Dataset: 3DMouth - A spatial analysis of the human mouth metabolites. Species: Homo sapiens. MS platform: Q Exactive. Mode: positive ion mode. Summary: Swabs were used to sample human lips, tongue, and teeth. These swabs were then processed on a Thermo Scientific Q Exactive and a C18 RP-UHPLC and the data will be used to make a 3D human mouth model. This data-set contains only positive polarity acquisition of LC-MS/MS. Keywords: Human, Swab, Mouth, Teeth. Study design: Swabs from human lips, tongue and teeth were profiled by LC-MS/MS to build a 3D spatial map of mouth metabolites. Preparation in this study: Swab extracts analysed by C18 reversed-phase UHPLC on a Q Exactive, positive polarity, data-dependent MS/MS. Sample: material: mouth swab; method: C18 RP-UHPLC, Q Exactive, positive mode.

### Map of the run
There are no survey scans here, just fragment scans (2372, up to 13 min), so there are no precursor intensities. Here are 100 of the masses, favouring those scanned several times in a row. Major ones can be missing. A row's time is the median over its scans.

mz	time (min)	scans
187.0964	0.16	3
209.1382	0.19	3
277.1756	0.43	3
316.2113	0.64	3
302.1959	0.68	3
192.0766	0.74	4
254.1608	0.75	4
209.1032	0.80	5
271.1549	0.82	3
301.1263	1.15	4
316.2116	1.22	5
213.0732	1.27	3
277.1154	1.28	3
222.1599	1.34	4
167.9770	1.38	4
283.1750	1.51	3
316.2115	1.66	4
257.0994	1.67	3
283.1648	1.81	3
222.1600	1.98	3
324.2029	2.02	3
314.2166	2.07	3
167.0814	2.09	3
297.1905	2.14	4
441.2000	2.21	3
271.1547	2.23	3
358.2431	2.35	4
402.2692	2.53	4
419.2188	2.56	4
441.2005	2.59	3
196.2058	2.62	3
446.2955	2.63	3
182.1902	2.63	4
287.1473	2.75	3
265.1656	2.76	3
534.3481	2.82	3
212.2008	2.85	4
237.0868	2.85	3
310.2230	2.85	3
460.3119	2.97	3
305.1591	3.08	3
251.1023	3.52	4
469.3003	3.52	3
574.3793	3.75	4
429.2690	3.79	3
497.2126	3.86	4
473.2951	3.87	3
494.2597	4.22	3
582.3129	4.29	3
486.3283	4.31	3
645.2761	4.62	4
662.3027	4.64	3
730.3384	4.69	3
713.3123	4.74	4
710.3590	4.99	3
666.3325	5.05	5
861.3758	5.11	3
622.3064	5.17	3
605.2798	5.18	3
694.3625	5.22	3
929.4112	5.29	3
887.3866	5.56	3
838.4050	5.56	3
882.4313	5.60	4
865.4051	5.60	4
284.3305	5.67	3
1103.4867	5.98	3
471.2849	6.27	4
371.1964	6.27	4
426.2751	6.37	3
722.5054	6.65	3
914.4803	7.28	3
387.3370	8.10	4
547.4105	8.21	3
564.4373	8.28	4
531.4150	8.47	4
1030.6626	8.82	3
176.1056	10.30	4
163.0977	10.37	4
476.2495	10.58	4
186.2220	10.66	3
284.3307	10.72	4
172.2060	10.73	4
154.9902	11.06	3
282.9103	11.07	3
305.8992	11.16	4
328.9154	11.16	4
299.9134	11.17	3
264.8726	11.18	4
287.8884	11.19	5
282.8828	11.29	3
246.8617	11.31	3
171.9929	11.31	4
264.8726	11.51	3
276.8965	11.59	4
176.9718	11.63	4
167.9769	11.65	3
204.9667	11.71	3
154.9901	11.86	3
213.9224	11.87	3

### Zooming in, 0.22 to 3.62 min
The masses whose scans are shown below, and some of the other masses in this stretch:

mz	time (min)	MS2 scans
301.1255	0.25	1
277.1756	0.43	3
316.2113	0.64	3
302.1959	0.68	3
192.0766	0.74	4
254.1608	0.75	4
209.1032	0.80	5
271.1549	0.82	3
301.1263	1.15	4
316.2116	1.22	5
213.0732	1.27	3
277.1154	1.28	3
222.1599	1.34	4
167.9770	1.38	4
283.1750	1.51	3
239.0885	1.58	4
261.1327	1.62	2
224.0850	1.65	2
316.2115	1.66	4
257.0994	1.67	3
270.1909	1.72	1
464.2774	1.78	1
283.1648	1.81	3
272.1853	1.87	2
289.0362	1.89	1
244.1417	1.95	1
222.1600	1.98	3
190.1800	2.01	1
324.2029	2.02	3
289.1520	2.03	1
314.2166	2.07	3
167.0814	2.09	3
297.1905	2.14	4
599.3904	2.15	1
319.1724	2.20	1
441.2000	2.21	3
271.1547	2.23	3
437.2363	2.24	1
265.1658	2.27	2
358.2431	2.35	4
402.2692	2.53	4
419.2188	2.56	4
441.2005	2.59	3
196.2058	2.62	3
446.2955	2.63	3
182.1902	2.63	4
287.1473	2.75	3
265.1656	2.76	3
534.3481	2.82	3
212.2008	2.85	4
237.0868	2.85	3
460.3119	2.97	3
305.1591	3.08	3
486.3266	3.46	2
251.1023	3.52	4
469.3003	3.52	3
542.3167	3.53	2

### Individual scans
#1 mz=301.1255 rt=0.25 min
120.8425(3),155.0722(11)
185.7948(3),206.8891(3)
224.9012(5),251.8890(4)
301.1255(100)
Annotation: Ion formula probably C12H22NaO7+. This scan alone may not settle the call.

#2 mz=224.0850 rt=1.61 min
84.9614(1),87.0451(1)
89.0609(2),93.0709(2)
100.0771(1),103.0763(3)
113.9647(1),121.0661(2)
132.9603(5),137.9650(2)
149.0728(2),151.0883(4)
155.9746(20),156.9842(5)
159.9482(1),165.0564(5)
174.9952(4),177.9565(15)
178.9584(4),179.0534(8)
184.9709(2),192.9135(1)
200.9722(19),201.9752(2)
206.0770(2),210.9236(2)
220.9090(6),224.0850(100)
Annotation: By mass alone: 93.0709 C7H9+. No confident formula. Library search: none.

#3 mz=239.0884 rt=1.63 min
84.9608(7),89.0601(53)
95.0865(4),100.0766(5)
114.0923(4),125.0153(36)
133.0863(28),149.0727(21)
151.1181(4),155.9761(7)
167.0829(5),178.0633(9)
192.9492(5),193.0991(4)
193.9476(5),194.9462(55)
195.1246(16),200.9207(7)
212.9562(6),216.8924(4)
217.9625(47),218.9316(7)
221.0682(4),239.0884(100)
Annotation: Ion formula C10H16NaO5+; adduct and structure open. This ion alone may not settle the call.

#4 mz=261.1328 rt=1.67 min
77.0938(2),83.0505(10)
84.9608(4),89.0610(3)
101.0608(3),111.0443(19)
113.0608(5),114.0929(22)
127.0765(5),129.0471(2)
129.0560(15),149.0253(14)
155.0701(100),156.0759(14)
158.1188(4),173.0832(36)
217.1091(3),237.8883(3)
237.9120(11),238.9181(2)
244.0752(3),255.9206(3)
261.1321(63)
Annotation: Likely magnesium adduct ion: MgC12H19N3O2+.

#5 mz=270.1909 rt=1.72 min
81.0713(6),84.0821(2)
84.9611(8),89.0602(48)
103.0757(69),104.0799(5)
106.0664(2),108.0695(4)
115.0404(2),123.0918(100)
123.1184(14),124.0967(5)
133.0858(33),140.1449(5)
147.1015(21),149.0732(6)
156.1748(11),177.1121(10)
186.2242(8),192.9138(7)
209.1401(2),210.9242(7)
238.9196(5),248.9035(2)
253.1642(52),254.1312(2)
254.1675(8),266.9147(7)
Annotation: Ion formula C11H28NO6+; adduct and structure open. Likely class: Organooxygen compounds.
Annotated peaks: 89.0602 C4H9O2+; 103.0757 C5H11O2+; 147.1015 C7H15O3+; 156.1748 C10H22N+; 177.1121 C8H17O4+; 253.1642 C11H25O6+ loss of NH3

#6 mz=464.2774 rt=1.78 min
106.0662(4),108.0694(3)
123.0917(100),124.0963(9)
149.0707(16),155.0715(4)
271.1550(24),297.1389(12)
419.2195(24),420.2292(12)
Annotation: Losses from the precursor: C2H7N to 419.2195. By mass alone: 123.0917 C7H11N2+. No confident formula. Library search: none.

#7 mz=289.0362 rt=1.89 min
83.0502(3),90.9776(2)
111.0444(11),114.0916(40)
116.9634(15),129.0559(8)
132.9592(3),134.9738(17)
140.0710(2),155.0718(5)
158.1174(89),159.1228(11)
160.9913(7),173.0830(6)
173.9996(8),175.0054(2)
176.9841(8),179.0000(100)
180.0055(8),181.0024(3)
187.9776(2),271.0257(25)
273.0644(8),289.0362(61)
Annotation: Likely metal adduct ion.

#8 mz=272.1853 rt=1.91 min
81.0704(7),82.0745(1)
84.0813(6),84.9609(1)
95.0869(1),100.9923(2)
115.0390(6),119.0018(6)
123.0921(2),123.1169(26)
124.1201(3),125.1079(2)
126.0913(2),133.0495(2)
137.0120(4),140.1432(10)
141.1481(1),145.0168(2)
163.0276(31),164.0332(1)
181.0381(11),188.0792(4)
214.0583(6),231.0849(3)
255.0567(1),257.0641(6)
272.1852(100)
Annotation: Ion formula probably C14H26NO4+. This scan alone may not settle the call.

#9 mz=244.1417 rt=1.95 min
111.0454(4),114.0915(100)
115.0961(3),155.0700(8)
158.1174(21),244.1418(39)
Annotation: Ion C12H19N3NaO+, likely [M+Na]+ of C12H19N3O; structure open. This ion alone may not settle the call.
Annotated peaks: 114.0915 C6H12NO+; 244.1418 precursor

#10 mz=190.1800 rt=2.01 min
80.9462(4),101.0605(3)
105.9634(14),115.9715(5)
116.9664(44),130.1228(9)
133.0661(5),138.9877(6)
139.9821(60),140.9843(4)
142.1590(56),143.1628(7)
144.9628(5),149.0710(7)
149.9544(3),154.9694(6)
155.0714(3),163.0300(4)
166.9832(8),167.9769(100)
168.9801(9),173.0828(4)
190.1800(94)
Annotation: Ion C10H24NO2+, likely [M+H]+ of C10H23NO2; structure open. Much of the strong signal is not assigned to this ion.

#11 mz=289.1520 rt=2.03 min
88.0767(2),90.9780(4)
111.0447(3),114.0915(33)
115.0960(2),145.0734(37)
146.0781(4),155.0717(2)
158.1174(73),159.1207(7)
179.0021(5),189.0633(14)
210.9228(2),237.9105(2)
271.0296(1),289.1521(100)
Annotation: Ion formula probably C14H22N2NaO3+. This ion alone may not settle the call.
Annotated peaks: 114.0915 C6H12NO+; 145.0734 C7H10N2Na+; 158.1174 C8H16NO2+; 189.0633 C8H10N2NaO2+; 289.1521 precursor

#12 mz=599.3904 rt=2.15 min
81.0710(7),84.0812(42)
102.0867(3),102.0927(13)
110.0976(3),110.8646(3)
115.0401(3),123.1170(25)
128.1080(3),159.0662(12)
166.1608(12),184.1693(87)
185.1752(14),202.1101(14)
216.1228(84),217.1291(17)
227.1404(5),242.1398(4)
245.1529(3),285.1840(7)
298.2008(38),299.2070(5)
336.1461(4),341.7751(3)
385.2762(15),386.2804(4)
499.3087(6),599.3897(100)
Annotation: Ion formula probably C31H55N2O9+.
Annotated peaks: 81.0710 C6H9+; 84.0812 C5H10N+; 123.1170 C9H15+; 159.0662 C7H11O4+; 184.1693 C11H22NO+; 202.1101 C12H14N2O+•; 216.1228 C10H18NO4+; 227.1404 C11H19N2O3+; 242.1398 C12H20NO4+; 285.1840 C19H25O2+; 298.2008 C16H28NO4+; 499.3087 C30H43O6+; 599.3897 precursor

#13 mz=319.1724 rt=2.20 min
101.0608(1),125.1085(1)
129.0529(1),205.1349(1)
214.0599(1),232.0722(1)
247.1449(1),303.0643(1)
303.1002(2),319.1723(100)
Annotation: Ion formula probably C13H28NaO7+. This ion alone may not settle the call.

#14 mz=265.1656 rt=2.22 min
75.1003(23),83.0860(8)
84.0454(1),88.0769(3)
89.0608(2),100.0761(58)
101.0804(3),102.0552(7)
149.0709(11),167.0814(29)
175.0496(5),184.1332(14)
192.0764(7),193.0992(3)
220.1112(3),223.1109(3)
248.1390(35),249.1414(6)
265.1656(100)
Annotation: Ion C13H21N4O2+, likely [M+H]+ of C13H20N4O2; structure open. Likely class: Benzene and substituted derivatives.
Annotated peaks: 83.0860 C6H11+; 88.0769 C4H10NO+; 100.0761 C5H10NO+; 102.0552 C4H8NO2+; 149.0709 C8H9N2O+; 167.0814 C8H11N2O2+ loss of C5H10N2; 184.1332 C10H18NO2+ loss of C3H3N3; 192.0764 C9H10N3O2+ loss of C4H11N; 248.1390 C13H18N3O2+ loss of NH3; 265.1656 precursor

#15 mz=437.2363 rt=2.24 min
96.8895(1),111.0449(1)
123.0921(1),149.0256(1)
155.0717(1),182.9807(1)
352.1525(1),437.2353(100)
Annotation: Ion formula C18H38NaO10+; adduct and structure open. This ion alone may not settle the call.

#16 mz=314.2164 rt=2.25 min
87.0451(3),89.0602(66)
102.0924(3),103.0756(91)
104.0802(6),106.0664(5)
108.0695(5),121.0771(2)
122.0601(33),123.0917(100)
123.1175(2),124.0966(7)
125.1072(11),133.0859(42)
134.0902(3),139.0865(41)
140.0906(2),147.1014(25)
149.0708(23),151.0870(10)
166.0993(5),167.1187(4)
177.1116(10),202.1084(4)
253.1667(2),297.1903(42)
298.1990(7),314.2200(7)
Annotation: Ion formula C13H32NO7+; adduct and structure open.
Annotated peaks: 89.0602 C4H9O2+; 103.0756 C5H11O2+; 147.1014 C7H15O3+; 297.1903 C13H29O7+ loss of NH3; 314.2200 precursor

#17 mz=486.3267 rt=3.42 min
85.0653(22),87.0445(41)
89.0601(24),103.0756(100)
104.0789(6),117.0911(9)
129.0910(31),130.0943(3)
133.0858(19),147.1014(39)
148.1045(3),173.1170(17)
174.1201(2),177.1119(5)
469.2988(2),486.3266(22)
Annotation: [M+NH4]+ of C22H44O10; best candidate, uncertain: C=CCOCCOCCOCCOCCOCCOCCOCCOCCOCCOC.
Annotated peaks: 85.0653 C5H9O+; 87.0445 C4H7O2+; 89.0601 C4H9O2+; 103.0756 C5H11O2+; 117.0911 C6H13O2+; 129.0910 C7H13O2+; 147.1014 C7H15O3+; 173.1170 C9H17O3+; 177.1119 C8H17O4+; 486.3266 precursor
Ranked candidates for C22H44O10 [M+NH4]+: C=CCOCCOCCOCCOCCOCCOCCOCCOCCOCCOC 61%; none of these 39%

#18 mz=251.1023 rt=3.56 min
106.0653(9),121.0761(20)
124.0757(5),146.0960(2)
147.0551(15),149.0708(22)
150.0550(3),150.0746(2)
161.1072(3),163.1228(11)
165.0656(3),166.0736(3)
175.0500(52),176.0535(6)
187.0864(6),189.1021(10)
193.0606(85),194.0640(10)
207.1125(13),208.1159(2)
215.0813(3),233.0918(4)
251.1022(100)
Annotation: Ion C12H15N2O4+, likely [M+H]+ of C12H14N2O4; structure open.
Annotated peaks: 106.0653 C7H8N+; 121.0761 C7H9N2+; 124.0757 C7H10NO+; 147.0551 C8H7N2O+; 149.0708 C8H9N2O+; 161.1072 C10H13N2+ loss of C2H2O4; 163.1228 C10H15N2+ loss of C2O4; 175.0500 C9H7N2O2+ loss of C3H8O2; 187.0864 C11H11N2O+ loss of CH2O2 + H2O; 189.1021 C11H13N2O+ loss of CH2O3; 193.0606 C9H9N2O3+ loss of C3H6O; 207.1125 C11H15N2O2+ loss of CO2; 233.0918 C12H13N2O3+ loss of H2O; 251.1022 precursor

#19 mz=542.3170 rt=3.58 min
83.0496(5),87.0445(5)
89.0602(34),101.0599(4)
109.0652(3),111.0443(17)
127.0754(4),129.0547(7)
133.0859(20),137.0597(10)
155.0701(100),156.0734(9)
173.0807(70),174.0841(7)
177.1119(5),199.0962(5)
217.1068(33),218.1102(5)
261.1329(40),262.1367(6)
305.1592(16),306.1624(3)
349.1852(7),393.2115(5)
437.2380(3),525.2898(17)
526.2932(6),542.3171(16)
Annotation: Ion C24H48NO12+, likely [M+NH4]+ of C24H44O12; structure open. Likely class: Carboxylic acids and derivatives.
Annotated peaks: 83.0496 C5H7O+; 87.0445 C4H7O2+; 89.0602 C4H9O2+; 111.0443 C6H7O2+; 129.0547 C6H9O3+; 137.0597 C8H9O2+; 173.0807 C8H13O4+; 177.1119 C8H17O4+; 199.0962 C10H15O4+; 217.1068 C10H17O5+; 261.1329 C12H21O6+; 305.1592 C14H25O7+; 349.1852 C16H29O8+; 393.2115 C18H33O9+; 525.2898 C24H45O12+ loss of NH3; 542.3171 precursor

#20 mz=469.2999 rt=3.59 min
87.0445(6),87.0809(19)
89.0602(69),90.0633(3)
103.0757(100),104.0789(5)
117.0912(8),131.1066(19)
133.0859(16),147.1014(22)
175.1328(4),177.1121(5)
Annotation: Appears at about the same time as scan 17, and the two masses fit one molecule, C22H44O10, as [M+NH4]+ there and [M+H]+ here. The ion is then C22H45O10+.
Annotated peaks: 87.0445 C4H7O2+; 87.0809 C5H11O+; 89.0602 C4H9O2+; 103.0757 C5H11O2+; 117.0912 C6H13O2+; 131.1066 C7H15O2+; 147.1014 C7H15O3+; 177.1121 C8H17O4+

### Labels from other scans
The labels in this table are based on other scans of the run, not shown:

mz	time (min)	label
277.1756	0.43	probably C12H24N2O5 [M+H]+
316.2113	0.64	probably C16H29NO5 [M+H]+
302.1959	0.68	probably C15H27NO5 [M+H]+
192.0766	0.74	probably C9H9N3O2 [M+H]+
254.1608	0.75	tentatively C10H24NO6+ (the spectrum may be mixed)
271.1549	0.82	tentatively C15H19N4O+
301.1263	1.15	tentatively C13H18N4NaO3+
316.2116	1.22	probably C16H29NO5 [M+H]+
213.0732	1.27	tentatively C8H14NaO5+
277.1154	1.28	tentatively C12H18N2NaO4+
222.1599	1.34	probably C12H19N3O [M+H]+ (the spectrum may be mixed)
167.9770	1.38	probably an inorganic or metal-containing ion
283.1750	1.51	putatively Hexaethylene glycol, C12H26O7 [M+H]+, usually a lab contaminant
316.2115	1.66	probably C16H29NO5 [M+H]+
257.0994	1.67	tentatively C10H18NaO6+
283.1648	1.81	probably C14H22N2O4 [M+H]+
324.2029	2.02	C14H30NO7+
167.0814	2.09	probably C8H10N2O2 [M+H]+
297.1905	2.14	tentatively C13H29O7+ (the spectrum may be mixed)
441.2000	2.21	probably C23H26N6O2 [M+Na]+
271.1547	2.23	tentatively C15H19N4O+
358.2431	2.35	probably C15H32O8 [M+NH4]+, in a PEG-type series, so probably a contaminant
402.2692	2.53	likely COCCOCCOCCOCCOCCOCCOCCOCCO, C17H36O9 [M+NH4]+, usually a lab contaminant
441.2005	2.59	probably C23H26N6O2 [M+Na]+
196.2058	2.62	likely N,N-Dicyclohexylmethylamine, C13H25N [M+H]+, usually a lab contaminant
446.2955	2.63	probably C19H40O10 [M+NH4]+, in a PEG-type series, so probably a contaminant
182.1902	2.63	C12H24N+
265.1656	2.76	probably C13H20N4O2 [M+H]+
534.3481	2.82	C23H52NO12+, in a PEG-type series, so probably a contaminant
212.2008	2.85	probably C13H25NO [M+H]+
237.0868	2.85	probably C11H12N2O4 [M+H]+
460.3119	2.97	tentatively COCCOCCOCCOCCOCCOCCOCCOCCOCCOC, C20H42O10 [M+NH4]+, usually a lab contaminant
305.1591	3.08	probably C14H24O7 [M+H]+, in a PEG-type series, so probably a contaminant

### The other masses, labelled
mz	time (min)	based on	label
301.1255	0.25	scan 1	tentatively C12H22NaO7+
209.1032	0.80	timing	probably [M+NH4]+ of the molecule that gives 192.0766 (C9H9N3O2)
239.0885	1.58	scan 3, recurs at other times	probably C10H16NaO5+ (perhaps background, or a peak's tail)
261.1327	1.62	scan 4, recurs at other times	probably a magnesium adduct ion (perhaps background, or a peak's tail)
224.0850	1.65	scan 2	unassigned
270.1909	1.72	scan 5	C11H28NO6+, in a PEG-type series, so probably a contaminant
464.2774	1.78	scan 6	unassigned
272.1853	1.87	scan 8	tentatively C14H26NO4+
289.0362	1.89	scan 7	probably a metal adduct ion
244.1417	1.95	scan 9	probably C12H19N3O [M+Na]+
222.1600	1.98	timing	probably [M+H]+ of the molecule that gives 244.1417 (C12H19N3O)
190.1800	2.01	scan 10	probably C10H23NO2 [M+H]+ (the spectrum may be mixed)
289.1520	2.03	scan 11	tentatively C14H22N2NaO3+
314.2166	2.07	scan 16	C13H32NO7+, in a PEG-type series, so probably a contaminant
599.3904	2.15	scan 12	tentatively C31H55N2O9+
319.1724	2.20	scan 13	tentatively C13H28NaO7+
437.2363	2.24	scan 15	probably C18H38NaO10+
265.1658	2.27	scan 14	probably C13H20N4O2 [M+H]+
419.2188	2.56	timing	probably [M+H]+ of the molecule that gives 441.2005 (C23H26N6O2)
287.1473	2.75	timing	probably [M+Na]+ of the molecule that gives 265.1656 (C13H20N4O2)
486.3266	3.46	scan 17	tentatively C=CCOCCOCCOCCOCCOCCOCCOCCOCCOCCOC, C22H44O10 [M+NH4]+, usually a lab contaminant
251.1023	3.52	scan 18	probably C12H14N2O4 [M+H]+
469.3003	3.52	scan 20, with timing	probably [M+H]+ of the molecule that gives 486.3266 (tentatively C=CCOCCOCCOCCOCCOCCOCCOCCOCCOCCOC), usually a lab contaminant
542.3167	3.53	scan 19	probably C24H44O12 [M+NH4]+, in a PEG-type series, so probably a contaminant

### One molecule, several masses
- At 0.74 min, 2 masses probably come from one molecule, C9H9N3O2: 192.0766 [M+H]+ and 209.1032 [M+NH4]+.
- At 1.95 min, 2 masses probably come from one molecule, C12H19N3O: 244.1417 [M+Na]+ and 222.1600 [M+H]+.
- At 2.59 min, 2 masses probably come from one molecule, C23H26N6O2: 441.2005 [M+Na]+ and 419.2188 [M+H]+.
- At 2.76 min, 2 masses probably come from one molecule, C13H20N4O2: 265.1656 [M+H]+ and 287.1473 [M+Na]+.
- At 3.46 min, 2 masses probably come from one molecule, tentatively C=CCOCCOCCOCCOCCOCCOCCOCCOCCOCCOC (C22H44O10), usually a lab contaminant: 486.3266 [M+NH4]+ and 469.3003 [M+H]+.